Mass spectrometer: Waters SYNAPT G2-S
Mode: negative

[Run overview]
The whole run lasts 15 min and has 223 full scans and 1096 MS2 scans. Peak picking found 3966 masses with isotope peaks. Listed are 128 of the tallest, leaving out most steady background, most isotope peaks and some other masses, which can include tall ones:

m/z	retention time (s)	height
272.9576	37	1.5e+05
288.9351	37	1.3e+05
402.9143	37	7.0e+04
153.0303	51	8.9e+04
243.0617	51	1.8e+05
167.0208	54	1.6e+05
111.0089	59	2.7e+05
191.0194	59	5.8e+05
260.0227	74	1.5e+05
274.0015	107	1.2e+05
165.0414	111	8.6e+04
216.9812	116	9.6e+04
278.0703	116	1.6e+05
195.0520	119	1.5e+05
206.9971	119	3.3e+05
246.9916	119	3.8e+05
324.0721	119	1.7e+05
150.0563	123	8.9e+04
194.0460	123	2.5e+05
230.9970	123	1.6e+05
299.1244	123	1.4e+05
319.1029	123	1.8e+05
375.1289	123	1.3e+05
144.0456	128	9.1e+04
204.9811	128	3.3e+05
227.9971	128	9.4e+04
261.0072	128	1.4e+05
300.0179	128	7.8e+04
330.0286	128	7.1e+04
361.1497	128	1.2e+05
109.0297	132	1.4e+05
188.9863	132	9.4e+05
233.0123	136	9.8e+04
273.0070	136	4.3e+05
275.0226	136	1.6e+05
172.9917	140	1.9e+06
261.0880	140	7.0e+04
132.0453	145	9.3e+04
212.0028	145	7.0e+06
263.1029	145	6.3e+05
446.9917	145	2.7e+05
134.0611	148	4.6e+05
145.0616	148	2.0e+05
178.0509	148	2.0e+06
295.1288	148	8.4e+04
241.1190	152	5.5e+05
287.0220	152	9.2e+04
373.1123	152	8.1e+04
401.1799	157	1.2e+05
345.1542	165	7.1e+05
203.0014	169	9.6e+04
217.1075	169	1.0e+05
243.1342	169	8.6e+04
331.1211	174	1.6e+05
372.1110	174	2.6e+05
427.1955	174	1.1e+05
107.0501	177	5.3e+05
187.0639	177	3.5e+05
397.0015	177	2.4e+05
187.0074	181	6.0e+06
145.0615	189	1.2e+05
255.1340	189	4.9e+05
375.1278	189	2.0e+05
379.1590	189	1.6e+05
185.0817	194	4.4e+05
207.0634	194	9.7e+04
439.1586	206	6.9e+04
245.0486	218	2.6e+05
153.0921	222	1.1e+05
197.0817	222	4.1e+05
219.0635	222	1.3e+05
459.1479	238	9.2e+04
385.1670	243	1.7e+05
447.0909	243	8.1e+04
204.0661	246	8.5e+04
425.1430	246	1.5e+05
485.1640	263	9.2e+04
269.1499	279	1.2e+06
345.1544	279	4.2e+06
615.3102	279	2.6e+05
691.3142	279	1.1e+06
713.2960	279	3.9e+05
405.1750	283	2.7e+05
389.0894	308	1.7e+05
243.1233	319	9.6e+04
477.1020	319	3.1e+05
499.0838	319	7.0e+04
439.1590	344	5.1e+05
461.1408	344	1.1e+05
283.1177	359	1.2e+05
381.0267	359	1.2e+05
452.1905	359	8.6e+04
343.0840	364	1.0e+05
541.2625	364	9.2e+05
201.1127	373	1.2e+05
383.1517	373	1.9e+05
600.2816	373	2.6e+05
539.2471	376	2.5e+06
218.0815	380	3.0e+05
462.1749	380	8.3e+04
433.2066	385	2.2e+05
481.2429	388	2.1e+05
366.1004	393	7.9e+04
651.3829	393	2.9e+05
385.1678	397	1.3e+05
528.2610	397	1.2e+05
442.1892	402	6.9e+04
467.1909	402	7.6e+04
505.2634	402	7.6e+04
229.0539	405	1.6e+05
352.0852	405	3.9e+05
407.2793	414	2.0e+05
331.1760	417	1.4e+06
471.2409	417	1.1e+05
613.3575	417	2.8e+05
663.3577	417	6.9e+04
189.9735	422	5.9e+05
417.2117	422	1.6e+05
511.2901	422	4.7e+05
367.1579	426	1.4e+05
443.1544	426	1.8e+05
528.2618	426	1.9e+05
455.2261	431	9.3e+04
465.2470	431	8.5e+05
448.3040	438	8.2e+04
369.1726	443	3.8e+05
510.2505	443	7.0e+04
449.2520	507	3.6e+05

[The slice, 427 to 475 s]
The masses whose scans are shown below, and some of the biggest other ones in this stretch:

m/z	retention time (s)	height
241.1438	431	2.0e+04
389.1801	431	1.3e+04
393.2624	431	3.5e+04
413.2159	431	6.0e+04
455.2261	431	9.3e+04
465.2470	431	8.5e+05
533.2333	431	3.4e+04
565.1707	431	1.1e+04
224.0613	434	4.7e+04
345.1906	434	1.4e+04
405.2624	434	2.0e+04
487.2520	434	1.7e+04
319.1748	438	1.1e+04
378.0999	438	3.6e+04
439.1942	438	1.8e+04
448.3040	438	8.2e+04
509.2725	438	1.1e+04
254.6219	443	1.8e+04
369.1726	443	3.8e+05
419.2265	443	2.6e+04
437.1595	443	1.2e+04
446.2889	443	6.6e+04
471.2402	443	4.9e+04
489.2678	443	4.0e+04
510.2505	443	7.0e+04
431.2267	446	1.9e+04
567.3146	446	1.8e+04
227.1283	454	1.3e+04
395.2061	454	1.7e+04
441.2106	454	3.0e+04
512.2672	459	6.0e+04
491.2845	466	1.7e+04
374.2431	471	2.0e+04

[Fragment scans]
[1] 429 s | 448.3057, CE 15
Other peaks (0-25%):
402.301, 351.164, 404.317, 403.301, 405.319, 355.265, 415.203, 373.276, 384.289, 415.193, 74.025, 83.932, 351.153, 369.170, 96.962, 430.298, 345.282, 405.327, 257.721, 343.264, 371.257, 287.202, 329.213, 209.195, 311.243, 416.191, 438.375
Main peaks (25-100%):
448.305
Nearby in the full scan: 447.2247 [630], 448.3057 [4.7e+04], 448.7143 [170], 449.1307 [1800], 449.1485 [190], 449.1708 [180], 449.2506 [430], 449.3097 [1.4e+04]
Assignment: Composition C26H42NO5-; not identified further.
Assigned peaks:
  74.025 C2H4NO2-
  287.202 C19H27O2- (loss of C7H15NO3)
  329.213 C21H29O3- (loss of C5H13NO2)
  343.264 C23H35O2- (loss of C3H7NO3)
  345.282 C23H37O2- (loss of C3H5NO3)
  355.265 C24H35O2- (loss of C2H7NO3)
  371.257 C24H35O3- (loss of C2H7NO2)
  373.276 C24H37O3- (loss of C2H5NO2)
  402.301 C25H40NO3- (loss of CH2O2)
  404.317 C25H42NO3- (loss of CO2)
  430.298 C26H40NO4- (loss of H2O)
  448.305 C26H42NO5- (precursor)

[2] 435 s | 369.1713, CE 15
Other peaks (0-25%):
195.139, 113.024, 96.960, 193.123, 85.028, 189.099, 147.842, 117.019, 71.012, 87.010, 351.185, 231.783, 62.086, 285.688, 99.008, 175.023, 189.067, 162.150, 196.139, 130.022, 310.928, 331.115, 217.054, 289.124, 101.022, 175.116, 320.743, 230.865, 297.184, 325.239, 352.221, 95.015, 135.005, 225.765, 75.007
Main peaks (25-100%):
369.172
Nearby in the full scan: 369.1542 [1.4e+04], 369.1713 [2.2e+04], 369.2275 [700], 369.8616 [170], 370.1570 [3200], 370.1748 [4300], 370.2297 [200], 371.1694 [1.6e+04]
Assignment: Likely epiandrosterone sulfate, CC12CCC3C(CCC4CC(OS(=O)(=O)O)CCC43C)C1CCC2=O (C19H30O5S, [M-H]-). A better scan would help confirm this.
Assigned peaks:
  85.028 C4H5O2-
  95.015 C5H3O2-
  96.960 HO4S- hydrogen sulfate
  99.008 C4H3O3-
  113.024 C5H5O3-
  117.019 C4H5O4-
  175.023 C10H7OS-
  175.116 C9H19OS- (loss of C10H10O4)
  193.123 C12H17O2- (loss of C7H12O3S)
  195.139 C12H19O2- (loss of C7H10O3S)
  217.054 C9H13O4S- (loss of C10H16O)
  369.172 C19H29O5S- (precursor)
Structure candidates for C19H30O5S [M-H]-, most likely first:
  0.72 epiandrosterone sulfate, CC12CCC3C(CCC4CC(OS(=O)(=O)O)CCC43C)C1CCC2=O
  0.04 4-androsten-3beta,17beta-diol 17-sulfate, CC12CCC(O)C=C1CCC1C2CCC2(C)C(OS(=O)(=O)O)CCC12
  0.24 none of these

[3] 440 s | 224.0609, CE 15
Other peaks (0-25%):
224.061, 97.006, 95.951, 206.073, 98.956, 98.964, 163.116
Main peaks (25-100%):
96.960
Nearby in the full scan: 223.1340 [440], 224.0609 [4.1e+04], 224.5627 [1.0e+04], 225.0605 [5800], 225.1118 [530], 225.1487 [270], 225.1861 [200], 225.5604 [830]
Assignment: Reads as multiply charged ion. This ion alone may not settle the call.

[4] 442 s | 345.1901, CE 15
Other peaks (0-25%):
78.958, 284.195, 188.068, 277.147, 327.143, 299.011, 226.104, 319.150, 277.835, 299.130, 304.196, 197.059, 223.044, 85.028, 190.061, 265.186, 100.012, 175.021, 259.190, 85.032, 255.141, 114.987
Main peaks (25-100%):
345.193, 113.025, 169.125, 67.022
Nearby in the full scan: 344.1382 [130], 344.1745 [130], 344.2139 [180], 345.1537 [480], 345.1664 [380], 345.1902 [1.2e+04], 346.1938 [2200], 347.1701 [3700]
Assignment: Precursor loses C3H2O3 to 259.190. Formula: undetermined. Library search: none.

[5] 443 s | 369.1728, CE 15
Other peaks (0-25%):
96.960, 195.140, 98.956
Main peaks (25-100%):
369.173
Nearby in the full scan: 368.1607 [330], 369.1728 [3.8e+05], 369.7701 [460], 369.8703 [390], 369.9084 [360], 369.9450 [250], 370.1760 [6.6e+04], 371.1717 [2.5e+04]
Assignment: Likely epiandrosterone sulfate, CC12CCC3C(CCC4CC(OS(=O)(=O)O)CCC43C)C1CCC2=O (C19H30O5S, [M-H]-). Class: Steroids and steroid derivatives. A better scan would help confirm this.
Assigned peaks:
  96.960 HO4S- hydrogen sulfate
  195.140 C12H19O2- (loss of C7H10O3S)
  369.173 C19H29O5S- (precursor)
Structure candidates for C19H30O5S [M-H]-, most likely first:
  0.73 epiandrosterone sulfate, CC12CCC3C(CCC4CC(OS(=O)(=O)O)CCC43C)C1CCC2=O
  0.04 4-androsten-3beta,17beta-diol 17-sulfate, CC12CCC(O)C=C1CCC1C2CCC2(C)C(OS(=O)(=O)O)CCC12
  0.23 none of these

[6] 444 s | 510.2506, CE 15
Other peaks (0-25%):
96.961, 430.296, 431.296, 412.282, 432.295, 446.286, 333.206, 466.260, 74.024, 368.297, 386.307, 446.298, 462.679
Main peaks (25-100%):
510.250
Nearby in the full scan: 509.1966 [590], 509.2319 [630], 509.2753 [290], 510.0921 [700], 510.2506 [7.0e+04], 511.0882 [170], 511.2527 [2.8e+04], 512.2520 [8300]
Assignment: Ion formula probably C26H40NO7S-.
Assigned peaks:
  74.024 C2H4NO2-
  96.961 HO4S-
  333.206 C20H29O4- (loss of C6H11NO3S)
  368.297 C25H38NO- (loss of CH2O6S)
  386.307 C25H40NO2- (loss of CO5S)
  430.296 C26H40NO4- (loss of SO3)
  466.260 C25H40NO5S- (loss of CO2)
  510.250 C26H40NO7S- (precursor)
Structure candidates for C26H41NO7S [M-H]-, most likely first:
  0.34 CC(CCC(=O)NCC(=O)O)C1CCC2C3CC=C4CC(OS(=O)(=O)O)CCC4(C)C3CCC12C
  0.66 none of these

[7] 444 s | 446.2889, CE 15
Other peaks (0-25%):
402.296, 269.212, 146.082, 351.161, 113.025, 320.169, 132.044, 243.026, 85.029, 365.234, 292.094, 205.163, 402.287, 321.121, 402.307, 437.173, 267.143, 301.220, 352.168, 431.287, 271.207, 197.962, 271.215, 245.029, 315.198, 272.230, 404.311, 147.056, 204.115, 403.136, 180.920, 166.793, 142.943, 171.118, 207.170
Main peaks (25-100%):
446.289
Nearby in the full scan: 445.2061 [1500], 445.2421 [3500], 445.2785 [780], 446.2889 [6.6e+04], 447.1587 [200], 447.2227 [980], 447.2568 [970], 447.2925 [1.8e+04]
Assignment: Composition C26H40NO5-; not identified further. A better scan would help confirm this.

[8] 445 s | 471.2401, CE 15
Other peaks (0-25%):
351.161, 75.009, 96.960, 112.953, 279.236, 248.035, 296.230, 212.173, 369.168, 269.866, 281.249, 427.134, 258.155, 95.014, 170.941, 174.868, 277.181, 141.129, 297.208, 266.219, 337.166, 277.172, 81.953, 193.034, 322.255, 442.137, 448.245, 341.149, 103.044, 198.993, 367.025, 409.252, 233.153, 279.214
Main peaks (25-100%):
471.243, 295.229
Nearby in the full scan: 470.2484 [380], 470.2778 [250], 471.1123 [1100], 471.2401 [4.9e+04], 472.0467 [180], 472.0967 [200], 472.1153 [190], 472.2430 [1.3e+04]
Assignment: C24H39O7S-; most likely C24H40O7S as [M-H]-. No structure assigned. A better scan would help confirm this.
Assigned peaks:
  75.009 C2H3O3-
  95.014 C5H3O2-
  96.960 HO4S-
  141.129 C9H17O-
  193.034 C10H9O2S-
  198.993 C4H7O7S-
  233.153 C15H21O2-
  277.181 C17H25O3- (loss of C7H14O4S)
  281.249 C18H33O2- (loss of C6H6O5S)
  295.229 C18H31O3- (loss of C6H8O4S)
  297.208 C17H29O4- (loss of C7H10O3S)
  351.161 C19H27O4S- (loss of C5H12O3)
  471.243 C24H39O7S- (precursor)
Structure candidates for C24H40O7S [M-H]-, most likely first:
  0.04 Ursodeoxycholic acid 3-sulfate, CC(CCC(=O)O)C1CCC2C3C(O)CC4CC(OS(=O)(=O)O)CCC4(C)C3CCC12C
  0.03 3-Ketopetromyzonol sulfate, CC(CCCOS(=O)(=O)O)C1CCC2C3C(O)CC4CC(=O)CCC4(C)C3CC(O)C12C
  0.03 deoxycholic acid 12-sulfate, CC(CCC(=O)O)C1CCC2C3CCC4CC(O)CCC4(C)C3CC(OS(=O)(=O)O)C12C
  0.03 Chenodeoxycholic acid sulfate, CC(CCC(=O)O)C1CCC2C3C(OS(=O)(=O)O)CC4CC(O)CCC4(C)C3CCC12C
  0.87 none of these

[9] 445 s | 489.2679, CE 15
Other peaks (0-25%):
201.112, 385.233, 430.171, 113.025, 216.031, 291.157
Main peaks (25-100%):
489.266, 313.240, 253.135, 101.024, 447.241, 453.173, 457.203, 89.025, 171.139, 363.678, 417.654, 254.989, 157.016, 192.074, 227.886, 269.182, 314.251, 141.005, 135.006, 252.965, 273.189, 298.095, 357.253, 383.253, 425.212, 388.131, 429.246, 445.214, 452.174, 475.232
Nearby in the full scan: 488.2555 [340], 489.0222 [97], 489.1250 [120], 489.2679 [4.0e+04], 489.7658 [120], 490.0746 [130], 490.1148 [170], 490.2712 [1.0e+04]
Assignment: Precursor loses C2H4O2 to 429.246. Formula: undetermined. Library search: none.

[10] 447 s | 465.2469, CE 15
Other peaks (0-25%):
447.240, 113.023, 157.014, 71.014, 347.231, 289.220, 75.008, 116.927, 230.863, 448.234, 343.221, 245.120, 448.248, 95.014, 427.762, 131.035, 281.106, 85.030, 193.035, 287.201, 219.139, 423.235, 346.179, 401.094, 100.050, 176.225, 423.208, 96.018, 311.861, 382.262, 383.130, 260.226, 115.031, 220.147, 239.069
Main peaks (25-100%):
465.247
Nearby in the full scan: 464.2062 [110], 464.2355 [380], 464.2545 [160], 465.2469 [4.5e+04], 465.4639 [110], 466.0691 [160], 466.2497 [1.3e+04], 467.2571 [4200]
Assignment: Ion formula probably C25H37O8-.

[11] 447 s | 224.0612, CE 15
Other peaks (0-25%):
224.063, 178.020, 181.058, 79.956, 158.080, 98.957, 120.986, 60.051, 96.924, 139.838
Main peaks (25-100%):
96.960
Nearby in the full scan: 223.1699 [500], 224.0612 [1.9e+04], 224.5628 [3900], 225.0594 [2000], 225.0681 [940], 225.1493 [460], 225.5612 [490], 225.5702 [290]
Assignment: C7H14NO5S-; most likely C7H15NO5S as [M-H]-. No structure assigned. A better scan would help confirm this.
Assigned peaks:
  96.960 HO4S- (loss of C7H13NO)

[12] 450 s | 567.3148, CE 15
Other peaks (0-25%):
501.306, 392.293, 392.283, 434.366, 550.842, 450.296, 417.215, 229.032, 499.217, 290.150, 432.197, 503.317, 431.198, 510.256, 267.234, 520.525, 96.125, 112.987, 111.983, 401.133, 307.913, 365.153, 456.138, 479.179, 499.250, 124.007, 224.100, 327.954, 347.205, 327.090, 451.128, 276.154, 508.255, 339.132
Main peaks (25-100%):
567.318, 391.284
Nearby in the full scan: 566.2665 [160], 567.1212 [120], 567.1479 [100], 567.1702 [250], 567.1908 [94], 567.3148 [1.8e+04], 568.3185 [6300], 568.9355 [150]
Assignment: Ion formula probably C30H47O10-. A better scan would help confirm this.

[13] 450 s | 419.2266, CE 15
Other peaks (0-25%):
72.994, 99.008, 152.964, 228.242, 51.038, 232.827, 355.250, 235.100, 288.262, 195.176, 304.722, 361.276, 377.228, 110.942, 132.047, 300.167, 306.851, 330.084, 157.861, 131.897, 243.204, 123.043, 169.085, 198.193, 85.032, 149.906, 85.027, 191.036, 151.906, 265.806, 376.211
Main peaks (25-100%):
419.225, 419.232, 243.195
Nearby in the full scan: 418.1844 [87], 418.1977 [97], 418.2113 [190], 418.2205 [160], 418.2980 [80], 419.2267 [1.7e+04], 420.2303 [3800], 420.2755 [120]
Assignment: Composition C20H35O9-; not identified further. A better scan would help confirm this.

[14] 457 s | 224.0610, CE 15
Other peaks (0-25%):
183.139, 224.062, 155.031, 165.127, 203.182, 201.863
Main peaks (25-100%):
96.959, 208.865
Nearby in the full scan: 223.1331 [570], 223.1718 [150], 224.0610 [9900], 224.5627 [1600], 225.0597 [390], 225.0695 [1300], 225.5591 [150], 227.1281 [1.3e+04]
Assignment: Ion formula probably C7H14NO5S-. A better scan would help confirm this.

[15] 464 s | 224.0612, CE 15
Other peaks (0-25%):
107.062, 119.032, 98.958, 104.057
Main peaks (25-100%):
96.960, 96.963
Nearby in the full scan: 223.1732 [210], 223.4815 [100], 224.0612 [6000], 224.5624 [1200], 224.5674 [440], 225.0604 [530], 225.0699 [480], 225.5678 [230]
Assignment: C7H14NO5S-; most likely C7H15NO5S as [M-H]-. No structure assigned. A better scan would help confirm this.
Assigned peaks:
  96.960 HO4S- (loss of C7H13NO)

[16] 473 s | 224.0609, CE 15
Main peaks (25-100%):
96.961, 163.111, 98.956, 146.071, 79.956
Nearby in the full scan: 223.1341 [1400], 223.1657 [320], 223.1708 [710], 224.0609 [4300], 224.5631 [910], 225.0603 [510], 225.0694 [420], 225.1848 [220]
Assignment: Ion formula probably C7H14NO5S-. A better scan would help confirm this.

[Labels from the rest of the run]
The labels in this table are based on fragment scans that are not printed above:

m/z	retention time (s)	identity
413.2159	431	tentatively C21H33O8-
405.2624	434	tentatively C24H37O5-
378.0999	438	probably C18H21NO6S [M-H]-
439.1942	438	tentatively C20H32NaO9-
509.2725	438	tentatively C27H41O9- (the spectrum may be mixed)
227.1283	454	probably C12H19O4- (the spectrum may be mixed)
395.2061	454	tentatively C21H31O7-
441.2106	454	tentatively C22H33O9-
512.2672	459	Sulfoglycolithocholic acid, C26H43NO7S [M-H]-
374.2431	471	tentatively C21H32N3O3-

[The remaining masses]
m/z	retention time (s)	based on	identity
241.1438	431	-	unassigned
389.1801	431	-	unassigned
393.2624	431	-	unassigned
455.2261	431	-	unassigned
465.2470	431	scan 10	tentatively C25H37O8-
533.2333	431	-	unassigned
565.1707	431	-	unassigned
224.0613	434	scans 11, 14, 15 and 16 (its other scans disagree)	probably C7H15NO5S [M-H]-
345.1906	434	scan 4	unassigned
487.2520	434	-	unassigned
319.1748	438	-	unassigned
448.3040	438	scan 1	C26H42NO5-
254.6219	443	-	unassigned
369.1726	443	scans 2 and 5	likely epiandrosterone sulfate, C19H30O5S [M-H]-
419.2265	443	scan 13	probably C20H35O9-
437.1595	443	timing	probably [M-H+HCOONa]- of the molecule that gives 369.1726 (likely epiandrosterone sulfate)
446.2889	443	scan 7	probably C26H40NO5-
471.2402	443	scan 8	probably C24H40O7S [M-H]-
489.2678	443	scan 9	unassigned
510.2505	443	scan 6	tentatively C26H40NO7S-
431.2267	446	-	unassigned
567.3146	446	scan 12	tentatively C30H47O10-
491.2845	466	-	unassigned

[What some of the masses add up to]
- At 443 s, 2 masses probably come from one molecule, likely epiandrosterone sulfate (C19H30O5S): 369.1726 [M-H]- and 437.1595 [M-H+HCOONa]-.